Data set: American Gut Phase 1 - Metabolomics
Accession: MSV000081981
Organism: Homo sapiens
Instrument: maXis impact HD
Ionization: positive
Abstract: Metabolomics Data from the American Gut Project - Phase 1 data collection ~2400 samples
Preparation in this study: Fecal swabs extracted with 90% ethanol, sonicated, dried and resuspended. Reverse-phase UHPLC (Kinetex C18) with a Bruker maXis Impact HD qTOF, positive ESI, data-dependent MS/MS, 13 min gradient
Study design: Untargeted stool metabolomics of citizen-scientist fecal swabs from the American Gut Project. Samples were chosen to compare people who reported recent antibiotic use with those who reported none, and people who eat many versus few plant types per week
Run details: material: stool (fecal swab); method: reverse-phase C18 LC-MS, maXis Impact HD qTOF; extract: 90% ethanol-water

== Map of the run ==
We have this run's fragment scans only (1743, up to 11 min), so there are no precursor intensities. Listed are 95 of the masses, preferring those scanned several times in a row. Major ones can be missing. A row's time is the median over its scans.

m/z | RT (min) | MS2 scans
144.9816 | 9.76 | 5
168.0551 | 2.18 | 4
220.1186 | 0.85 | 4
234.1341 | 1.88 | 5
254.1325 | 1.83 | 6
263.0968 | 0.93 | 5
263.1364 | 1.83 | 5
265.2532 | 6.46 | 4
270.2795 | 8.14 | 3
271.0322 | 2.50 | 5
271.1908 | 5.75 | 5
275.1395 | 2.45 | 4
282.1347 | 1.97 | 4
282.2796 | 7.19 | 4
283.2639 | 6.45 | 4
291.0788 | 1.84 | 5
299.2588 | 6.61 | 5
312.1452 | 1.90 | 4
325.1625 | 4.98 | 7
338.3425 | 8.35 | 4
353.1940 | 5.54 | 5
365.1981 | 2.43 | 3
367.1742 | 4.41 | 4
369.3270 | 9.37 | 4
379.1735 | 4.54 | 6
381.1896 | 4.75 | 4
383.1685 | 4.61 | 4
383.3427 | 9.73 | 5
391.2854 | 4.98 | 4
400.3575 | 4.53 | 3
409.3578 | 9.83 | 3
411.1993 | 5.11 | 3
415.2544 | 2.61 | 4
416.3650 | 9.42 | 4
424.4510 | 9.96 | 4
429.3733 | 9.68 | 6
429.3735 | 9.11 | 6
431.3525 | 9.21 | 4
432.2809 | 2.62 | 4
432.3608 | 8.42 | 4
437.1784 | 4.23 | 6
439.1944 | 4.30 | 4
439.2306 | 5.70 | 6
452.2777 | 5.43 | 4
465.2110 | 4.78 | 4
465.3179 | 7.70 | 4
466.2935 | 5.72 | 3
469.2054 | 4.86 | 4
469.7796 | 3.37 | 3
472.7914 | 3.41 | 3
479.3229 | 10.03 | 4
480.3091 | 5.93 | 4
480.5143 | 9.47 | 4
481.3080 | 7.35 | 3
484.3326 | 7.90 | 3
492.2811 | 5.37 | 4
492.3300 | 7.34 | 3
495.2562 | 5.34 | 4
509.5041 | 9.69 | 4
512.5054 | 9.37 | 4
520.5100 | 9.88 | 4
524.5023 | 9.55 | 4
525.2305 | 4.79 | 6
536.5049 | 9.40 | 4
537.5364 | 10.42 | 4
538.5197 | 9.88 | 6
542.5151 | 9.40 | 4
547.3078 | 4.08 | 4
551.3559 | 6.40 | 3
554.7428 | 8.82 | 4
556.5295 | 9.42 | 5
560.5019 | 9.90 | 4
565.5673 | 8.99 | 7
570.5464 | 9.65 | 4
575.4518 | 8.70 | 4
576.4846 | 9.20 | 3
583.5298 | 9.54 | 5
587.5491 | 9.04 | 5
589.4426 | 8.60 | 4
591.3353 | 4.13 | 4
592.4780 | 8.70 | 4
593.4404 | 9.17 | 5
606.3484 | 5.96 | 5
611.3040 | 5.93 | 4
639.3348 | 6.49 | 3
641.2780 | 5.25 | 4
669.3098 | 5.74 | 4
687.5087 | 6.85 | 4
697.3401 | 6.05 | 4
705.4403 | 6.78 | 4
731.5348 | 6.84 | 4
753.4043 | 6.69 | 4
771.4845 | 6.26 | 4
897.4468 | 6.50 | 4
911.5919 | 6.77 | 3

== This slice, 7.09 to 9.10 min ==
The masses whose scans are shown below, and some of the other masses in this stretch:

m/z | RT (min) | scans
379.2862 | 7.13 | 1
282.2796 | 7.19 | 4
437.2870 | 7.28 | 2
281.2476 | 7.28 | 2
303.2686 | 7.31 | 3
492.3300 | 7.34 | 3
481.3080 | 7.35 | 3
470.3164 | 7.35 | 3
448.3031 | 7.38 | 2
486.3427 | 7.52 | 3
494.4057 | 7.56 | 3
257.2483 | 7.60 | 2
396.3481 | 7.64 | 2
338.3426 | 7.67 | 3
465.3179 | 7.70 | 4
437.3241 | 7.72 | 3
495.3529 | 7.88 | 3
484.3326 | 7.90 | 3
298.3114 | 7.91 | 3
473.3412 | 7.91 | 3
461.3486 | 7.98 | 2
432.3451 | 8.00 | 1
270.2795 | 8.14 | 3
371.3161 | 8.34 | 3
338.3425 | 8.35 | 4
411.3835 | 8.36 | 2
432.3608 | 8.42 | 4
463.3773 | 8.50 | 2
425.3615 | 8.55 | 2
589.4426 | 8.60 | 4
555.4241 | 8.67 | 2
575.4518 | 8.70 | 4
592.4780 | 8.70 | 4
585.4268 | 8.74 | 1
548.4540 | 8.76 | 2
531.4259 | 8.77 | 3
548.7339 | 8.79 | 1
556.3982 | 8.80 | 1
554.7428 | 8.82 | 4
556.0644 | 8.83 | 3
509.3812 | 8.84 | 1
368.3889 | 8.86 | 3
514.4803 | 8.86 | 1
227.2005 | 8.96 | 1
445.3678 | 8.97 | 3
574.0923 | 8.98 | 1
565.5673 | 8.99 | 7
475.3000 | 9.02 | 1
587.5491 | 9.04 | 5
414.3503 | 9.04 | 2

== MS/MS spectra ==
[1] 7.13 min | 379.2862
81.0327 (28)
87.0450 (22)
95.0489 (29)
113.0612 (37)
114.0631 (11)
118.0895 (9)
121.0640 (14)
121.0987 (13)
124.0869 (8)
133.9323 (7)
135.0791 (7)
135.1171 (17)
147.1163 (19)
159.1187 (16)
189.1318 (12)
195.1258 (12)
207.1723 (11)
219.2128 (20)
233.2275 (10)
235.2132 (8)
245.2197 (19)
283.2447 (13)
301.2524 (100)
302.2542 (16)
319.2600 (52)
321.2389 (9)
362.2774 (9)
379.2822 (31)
Ion formula C23H39O4+; adduct and structure open. A better scan would help confirm this.

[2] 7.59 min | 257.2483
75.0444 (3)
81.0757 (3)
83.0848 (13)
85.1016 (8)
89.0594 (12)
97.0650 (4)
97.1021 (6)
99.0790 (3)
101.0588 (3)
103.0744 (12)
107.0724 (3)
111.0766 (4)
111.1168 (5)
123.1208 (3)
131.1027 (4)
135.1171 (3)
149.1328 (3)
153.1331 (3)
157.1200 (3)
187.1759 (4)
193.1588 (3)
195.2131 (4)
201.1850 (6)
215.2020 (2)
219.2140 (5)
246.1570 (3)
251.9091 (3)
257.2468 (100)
Ion formula C16H33O2+; adduct and structure open. Class: Fatty Acyls.

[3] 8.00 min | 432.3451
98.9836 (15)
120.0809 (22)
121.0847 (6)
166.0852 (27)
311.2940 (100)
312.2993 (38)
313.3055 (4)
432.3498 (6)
Ion formula C25H47NNaO3+; adduct and structure open. This ion alone may not settle the call.

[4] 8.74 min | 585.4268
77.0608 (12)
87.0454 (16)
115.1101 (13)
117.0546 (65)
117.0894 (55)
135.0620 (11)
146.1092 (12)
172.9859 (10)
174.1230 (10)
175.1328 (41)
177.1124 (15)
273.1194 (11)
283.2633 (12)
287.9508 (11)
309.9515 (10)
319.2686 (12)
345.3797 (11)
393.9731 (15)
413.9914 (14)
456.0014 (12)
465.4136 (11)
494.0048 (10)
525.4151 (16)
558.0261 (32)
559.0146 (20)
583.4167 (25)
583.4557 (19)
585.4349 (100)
Small ions: 174.1230 C7H16N3O2+, 117.0546 C5H9O3+.

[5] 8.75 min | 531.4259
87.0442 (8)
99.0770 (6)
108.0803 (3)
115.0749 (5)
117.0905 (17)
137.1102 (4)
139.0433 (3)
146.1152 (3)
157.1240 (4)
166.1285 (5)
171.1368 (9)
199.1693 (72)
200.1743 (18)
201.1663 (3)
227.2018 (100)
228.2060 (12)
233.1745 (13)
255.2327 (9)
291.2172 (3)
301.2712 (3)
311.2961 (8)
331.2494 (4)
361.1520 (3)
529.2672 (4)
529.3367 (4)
Ion formula C30H59O7+; adduct and structure open. A better scan would help confirm this.

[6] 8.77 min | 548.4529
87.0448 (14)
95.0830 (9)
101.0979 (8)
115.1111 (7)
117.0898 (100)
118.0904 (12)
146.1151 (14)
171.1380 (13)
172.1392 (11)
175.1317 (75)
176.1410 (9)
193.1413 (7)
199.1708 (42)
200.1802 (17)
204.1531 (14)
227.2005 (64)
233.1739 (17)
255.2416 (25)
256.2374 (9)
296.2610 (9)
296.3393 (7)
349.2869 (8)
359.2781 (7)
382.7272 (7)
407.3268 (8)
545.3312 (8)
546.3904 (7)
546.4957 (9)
Ion formula probably C30H62NO7+.

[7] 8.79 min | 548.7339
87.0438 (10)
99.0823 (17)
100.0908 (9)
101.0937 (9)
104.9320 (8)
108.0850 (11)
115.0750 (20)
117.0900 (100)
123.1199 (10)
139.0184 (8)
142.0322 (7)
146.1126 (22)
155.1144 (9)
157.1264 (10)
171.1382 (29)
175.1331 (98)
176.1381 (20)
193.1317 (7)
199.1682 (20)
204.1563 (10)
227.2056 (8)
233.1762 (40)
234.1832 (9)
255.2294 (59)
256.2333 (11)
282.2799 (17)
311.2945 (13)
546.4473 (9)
Small ions: 171.1382 C10H19O2+, 87.0438 C4H7O2+.

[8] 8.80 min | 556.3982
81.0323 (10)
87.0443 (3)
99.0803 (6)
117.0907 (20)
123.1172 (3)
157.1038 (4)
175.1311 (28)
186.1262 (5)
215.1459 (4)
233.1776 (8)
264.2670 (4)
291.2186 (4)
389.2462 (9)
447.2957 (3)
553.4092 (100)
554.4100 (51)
Small ions: 117.0907 C6H13O2+, 99.0803 C6H11O+.

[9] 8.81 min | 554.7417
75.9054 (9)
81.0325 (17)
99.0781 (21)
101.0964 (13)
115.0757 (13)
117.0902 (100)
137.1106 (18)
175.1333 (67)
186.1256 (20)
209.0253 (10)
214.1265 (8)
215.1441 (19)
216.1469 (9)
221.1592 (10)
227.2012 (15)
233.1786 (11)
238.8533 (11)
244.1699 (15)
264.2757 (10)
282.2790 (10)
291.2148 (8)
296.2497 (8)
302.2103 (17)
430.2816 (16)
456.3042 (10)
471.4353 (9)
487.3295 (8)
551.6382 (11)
Small ions: 115.0757 C6H11O2+, 101.0964 C6H13O+.

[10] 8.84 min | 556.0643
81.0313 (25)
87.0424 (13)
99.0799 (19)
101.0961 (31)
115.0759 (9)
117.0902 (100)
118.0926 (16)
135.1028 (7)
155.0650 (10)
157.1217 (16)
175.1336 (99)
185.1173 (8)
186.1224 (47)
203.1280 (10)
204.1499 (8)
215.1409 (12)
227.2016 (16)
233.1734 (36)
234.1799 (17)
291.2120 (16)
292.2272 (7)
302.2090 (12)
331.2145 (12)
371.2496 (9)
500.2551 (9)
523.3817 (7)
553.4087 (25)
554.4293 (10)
Small ions: 115.0759 C6H11O2+, 101.0961 C6H13O+.

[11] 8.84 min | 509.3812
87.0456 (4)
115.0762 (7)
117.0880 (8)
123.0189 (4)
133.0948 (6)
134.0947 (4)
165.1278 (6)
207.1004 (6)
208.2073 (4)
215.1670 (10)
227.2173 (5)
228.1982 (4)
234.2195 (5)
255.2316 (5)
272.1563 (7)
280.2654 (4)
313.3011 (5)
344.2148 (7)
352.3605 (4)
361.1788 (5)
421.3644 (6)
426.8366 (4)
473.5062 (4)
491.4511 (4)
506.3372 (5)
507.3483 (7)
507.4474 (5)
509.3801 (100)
Ion formula probably C28H54NaO6+. This ion alone may not settle the call.

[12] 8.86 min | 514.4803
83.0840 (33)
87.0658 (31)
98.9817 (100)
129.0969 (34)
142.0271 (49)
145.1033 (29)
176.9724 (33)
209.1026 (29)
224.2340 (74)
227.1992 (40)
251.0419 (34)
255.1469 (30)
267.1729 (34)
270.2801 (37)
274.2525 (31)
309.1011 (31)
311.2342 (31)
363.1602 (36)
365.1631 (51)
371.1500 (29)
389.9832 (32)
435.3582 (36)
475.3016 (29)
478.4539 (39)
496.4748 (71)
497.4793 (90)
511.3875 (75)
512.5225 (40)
Not annotated.

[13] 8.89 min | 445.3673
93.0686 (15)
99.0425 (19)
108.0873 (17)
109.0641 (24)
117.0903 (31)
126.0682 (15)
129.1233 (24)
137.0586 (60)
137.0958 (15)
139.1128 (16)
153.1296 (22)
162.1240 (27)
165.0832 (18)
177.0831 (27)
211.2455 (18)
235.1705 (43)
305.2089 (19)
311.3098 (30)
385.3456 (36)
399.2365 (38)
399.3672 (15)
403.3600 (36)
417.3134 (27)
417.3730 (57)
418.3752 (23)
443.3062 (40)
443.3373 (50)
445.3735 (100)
Mass differences fit CO to 417.3730, C2H4O2 to 385.3456. Small ions: 162.1240 C6H16N3O2+.

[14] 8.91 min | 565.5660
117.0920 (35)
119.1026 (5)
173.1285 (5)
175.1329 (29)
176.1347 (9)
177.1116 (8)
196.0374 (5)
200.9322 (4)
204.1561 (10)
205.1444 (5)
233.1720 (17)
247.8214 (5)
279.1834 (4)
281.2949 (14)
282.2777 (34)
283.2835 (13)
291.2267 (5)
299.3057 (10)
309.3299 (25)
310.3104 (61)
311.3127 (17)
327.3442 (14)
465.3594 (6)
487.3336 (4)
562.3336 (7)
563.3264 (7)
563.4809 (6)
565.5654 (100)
Ion formula probably C36H73N2O2+. A better scan would help confirm this.

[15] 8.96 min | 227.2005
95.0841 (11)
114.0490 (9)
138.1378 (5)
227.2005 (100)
Ion formula C14H27O2+; adduct and structure open. A better scan would help confirm this.

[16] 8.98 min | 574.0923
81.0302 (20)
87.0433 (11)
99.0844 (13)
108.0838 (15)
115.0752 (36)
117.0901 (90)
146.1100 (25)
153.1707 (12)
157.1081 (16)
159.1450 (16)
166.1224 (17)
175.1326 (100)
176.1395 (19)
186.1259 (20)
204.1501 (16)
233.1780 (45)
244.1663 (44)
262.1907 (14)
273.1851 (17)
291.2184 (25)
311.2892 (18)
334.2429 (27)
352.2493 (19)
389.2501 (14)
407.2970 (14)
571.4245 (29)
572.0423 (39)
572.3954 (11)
Small ions: 166.1224 C10H16NO+, 157.1081 C6H13N4O+, 115.0752 C6H11O2+, 87.0433 C4H7O2+.

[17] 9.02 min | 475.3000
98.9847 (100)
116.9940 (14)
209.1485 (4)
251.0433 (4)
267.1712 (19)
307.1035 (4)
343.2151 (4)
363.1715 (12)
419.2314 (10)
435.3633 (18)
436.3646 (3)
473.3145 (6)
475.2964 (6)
Ion formula probably C28H44O4P+. A better scan would help confirm this.

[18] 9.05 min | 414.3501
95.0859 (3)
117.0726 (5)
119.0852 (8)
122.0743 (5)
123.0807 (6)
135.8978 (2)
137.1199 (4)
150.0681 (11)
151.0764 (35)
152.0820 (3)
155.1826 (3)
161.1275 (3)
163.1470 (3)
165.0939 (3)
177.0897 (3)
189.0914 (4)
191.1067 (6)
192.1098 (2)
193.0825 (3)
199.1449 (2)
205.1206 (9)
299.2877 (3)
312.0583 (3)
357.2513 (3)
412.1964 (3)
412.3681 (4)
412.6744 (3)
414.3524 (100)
Small ions: 123.0807 C8H11O+, 119.0852 C9H11+, 95.0859 C7H11+.

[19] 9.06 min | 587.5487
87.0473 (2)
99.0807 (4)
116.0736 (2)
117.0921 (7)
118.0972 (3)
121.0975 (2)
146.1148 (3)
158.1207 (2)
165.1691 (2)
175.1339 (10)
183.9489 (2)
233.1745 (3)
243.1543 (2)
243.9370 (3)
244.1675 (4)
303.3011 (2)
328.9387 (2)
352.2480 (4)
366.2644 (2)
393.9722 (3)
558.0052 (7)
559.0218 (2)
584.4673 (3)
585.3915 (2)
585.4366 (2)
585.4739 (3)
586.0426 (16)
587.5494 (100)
Ion formula probably C36H72N2NaO2+. This ion alone may not settle the call.

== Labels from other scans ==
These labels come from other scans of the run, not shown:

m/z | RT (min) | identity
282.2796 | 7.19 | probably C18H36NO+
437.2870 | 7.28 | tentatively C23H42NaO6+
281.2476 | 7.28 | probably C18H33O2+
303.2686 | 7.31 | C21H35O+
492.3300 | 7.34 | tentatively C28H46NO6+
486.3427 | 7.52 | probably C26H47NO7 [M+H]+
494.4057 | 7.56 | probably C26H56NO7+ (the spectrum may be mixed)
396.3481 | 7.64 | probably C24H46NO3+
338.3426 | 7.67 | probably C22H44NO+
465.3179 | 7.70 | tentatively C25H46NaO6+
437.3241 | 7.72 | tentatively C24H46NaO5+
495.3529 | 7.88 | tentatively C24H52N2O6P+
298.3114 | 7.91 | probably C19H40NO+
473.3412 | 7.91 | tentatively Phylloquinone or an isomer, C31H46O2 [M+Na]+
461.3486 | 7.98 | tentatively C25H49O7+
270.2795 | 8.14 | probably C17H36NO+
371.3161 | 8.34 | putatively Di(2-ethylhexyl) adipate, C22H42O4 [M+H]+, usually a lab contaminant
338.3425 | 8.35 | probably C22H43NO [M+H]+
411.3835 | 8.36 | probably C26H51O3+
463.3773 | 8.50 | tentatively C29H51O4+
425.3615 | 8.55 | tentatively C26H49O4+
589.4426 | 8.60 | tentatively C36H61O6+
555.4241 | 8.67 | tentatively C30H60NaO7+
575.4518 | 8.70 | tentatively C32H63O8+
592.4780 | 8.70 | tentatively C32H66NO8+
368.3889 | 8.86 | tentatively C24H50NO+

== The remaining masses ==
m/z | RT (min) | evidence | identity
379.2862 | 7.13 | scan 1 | probably C23H39O4+
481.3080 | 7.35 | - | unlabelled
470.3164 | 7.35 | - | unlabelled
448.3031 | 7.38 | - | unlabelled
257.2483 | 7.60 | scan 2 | C16H33O2+
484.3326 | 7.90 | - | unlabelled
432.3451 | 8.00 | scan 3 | probably C25H47NNaO3+
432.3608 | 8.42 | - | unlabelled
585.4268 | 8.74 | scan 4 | unlabelled
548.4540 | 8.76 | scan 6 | tentatively C30H62NO7+
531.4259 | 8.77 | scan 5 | probably C30H59O7+
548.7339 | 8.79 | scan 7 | unlabelled
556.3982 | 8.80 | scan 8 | unlabelled
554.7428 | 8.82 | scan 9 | unlabelled
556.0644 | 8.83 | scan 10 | unlabelled
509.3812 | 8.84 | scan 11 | tentatively C28H54NaO6+
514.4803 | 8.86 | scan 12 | unlabelled
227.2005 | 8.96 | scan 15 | probably C14H27O2+
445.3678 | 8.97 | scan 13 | unlabelled
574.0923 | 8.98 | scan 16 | unlabelled
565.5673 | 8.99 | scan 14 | tentatively C36H73N2O2+
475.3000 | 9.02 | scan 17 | tentatively C28H44O4P+
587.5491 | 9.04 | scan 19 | tentatively C36H72N2NaO2+
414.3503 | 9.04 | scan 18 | unlabelled